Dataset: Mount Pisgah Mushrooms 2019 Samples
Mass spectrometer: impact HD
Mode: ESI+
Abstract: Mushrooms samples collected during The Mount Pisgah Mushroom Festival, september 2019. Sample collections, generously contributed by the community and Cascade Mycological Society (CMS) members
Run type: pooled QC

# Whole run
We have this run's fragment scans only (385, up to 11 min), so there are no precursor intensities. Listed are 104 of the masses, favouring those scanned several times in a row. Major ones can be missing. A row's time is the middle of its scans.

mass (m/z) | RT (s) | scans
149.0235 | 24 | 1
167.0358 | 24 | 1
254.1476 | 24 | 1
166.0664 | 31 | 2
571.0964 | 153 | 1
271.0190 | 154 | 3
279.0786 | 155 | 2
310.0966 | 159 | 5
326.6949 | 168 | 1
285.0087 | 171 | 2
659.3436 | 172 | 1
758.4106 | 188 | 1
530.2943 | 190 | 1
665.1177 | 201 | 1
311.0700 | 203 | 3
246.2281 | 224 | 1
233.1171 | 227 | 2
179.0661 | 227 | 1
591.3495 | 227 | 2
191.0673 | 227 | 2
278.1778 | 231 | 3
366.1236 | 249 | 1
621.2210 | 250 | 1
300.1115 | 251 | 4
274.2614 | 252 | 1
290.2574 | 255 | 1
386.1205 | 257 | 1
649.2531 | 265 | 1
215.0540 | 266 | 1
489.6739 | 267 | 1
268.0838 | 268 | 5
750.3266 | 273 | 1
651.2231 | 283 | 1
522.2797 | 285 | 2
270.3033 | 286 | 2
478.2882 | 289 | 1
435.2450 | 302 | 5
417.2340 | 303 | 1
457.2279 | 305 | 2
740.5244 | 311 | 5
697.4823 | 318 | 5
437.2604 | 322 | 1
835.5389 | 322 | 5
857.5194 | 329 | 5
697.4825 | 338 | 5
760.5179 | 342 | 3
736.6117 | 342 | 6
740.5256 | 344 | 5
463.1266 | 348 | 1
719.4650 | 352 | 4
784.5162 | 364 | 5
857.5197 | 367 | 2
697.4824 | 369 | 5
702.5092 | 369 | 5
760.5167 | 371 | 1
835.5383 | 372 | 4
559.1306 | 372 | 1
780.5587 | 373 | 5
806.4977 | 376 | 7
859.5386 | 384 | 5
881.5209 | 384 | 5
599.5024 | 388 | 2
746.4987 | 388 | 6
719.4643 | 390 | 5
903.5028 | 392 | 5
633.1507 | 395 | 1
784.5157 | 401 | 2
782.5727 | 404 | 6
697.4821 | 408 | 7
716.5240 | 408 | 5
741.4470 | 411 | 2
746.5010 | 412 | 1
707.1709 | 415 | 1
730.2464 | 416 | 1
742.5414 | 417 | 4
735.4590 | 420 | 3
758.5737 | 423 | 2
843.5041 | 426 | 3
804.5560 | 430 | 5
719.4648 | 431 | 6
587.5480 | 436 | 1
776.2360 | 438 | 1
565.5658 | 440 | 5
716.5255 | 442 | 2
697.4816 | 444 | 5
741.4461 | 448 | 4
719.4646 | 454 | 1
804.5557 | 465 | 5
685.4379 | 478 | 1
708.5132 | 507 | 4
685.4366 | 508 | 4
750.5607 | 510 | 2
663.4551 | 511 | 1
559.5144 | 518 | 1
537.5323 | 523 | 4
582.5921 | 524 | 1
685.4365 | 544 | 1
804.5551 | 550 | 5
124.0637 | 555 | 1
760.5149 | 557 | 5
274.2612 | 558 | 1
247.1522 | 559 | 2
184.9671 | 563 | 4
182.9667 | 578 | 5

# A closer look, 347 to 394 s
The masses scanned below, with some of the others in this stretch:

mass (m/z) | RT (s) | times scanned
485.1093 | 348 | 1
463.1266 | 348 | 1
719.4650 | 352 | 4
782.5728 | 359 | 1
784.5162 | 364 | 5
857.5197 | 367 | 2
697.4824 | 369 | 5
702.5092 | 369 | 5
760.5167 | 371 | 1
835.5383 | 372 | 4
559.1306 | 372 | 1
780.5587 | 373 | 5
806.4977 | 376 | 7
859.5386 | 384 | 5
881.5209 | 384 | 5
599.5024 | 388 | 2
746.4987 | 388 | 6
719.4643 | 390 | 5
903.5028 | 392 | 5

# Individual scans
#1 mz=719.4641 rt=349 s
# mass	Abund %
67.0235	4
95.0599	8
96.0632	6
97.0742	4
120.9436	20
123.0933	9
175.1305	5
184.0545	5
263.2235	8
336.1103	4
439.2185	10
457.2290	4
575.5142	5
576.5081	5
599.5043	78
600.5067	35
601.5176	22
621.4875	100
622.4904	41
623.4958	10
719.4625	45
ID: Neutral losses: H3PO4 to 621.4875. Ion formula probably C39H69NaO8P+. Confidence 0.51.

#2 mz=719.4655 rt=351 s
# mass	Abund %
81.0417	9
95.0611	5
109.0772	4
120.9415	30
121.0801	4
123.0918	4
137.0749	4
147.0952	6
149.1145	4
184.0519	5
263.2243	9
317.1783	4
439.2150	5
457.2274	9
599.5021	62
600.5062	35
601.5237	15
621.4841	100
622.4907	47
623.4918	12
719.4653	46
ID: Peaks explained: 621.4841 C39H66NaO4+, 599.5021 C37H68NaO4+. Ion formula probably C39H69NaO8P+. Confidence 0.51.

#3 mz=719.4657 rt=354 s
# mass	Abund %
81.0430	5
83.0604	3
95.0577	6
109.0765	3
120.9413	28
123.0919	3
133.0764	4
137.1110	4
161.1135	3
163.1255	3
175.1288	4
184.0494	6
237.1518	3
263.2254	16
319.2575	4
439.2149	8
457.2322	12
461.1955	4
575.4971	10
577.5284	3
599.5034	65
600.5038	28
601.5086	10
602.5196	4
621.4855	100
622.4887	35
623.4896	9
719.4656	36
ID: Neutral losses: H3PO4 to 621.4855. Fragment formulas: 621.4855 C39H66NaO4+, 599.5034 C37H68NaO4+. A weak lead: PA 36:4, C39H69O8P, [M+Na]+. Confidence 0.50.

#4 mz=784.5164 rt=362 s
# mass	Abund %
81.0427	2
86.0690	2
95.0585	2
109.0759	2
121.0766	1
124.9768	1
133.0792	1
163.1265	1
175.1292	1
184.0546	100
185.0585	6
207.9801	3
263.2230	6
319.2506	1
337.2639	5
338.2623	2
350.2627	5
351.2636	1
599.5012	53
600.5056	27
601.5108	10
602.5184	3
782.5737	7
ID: Ion formula probably C40H76NNaO10P+. This ion alone may not settle the call.

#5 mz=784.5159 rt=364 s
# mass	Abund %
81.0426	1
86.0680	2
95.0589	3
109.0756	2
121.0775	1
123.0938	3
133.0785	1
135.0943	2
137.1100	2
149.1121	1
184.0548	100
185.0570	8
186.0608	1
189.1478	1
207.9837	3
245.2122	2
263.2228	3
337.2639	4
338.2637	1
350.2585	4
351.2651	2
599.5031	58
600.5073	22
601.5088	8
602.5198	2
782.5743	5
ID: Ion formula probably C40H76NNaO10P+. This ion alone may not settle the call.

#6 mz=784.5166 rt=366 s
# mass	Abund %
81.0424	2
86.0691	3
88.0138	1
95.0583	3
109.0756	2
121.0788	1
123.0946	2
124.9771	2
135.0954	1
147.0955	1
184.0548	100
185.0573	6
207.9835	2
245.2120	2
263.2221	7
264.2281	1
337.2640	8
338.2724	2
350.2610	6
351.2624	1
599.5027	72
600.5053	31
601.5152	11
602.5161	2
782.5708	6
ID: Ion formula probably C40H76NNaO10P+. Confidence 0.84. Class: Glycerophospholipids. This ion alone may not settle the call.

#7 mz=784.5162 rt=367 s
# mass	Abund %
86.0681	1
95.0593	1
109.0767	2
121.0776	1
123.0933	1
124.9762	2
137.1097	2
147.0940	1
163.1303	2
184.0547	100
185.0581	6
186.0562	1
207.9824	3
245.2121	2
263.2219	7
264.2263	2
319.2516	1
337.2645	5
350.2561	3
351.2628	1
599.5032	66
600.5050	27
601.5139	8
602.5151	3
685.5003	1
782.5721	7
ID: Ion formula probably C40H76NNaO10P+. This ion alone may not settle the call.

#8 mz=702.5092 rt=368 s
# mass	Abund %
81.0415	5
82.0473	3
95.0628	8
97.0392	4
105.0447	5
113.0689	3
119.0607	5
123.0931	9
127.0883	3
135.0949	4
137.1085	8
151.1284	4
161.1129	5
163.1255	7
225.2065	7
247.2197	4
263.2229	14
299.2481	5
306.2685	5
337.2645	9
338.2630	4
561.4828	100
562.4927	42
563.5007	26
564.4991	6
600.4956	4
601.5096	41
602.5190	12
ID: Assigned product ions: 563.5007 C36H67O4+, 562.4927 C32H69NO4P+. Composition C38H73NO8P+; not identified further. Confidence 0.92. Class: Glycerophospholipids.

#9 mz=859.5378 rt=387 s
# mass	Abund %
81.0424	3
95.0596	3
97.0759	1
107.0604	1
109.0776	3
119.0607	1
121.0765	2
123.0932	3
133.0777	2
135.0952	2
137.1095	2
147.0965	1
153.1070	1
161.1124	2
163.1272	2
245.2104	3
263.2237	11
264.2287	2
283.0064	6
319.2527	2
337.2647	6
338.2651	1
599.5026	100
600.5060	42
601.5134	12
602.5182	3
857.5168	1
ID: Ion formula probably C45H80O13P+. This scan alone may not settle the call. Confidence 0.70.

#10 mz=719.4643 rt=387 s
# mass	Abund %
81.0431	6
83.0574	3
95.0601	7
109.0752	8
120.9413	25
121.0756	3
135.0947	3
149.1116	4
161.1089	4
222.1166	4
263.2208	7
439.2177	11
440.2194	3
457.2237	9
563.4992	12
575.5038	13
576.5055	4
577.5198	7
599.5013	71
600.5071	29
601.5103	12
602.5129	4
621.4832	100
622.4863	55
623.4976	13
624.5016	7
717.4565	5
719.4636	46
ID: Neutral losses: H3PO4 to 621.4832. Peaks explained: 623.4976 C39H68NaO4+, 621.4832 C39H66NaO4+, 599.5013 C37H68NaO4+, 577.5198 C37H69O4+. Ion formula probably C39H69NaO8P+. Confidence 0.51.

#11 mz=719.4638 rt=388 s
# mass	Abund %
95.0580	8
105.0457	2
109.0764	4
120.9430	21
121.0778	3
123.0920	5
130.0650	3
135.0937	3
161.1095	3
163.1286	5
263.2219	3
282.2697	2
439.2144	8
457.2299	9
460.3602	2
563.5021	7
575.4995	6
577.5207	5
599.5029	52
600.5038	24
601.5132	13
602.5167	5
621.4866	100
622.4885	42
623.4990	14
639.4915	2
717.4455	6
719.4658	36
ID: Neutral losses: H3PO4 to 621.4866. Fragments: 623.4990 C39H68NaO4+, 621.4866 C39H66NaO4+, 599.5029 C37H68NaO4+, 577.5207 C37H69O4+. A weak lead: PA 36:4, C39H69O8P, [M+Na]+. Confidence 0.50.

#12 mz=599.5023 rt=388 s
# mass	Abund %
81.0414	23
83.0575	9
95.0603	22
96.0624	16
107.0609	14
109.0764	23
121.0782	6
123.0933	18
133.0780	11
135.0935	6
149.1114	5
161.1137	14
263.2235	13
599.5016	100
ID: Small ions: 109.0764 C6H9N2+, 95.0603 C5H7N2+.

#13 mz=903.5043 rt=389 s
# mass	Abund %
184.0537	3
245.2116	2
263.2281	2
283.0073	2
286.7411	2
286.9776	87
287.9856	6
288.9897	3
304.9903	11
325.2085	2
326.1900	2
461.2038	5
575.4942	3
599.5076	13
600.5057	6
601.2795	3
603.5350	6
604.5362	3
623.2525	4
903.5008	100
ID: A weak lead: PI 38:7, C47H77O13P, [M+Na]+. This ion alone may not settle the call. Confidence 0.63.

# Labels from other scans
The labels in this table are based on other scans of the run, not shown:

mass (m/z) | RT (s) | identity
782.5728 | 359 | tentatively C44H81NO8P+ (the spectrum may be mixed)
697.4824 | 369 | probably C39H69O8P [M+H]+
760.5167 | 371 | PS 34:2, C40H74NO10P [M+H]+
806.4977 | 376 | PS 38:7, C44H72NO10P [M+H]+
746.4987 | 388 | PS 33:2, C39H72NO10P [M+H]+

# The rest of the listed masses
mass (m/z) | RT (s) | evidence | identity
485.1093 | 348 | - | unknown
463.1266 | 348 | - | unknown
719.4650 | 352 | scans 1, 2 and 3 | tentatively PA 36:4, C39H69O8P [M+Na]+
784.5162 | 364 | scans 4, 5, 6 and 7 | tentatively C40H76NNaO10P+
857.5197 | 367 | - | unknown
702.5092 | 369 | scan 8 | C38H73NO8P+
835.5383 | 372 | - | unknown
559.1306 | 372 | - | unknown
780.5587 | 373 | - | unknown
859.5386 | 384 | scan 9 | tentatively C45H80O13P+
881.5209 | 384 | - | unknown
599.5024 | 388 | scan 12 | unknown
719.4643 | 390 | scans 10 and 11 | tentatively PA 36:4, C39H69O8P [M+Na]+
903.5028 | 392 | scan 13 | tentatively PI 38:7, C47H77O13P [M+Na]+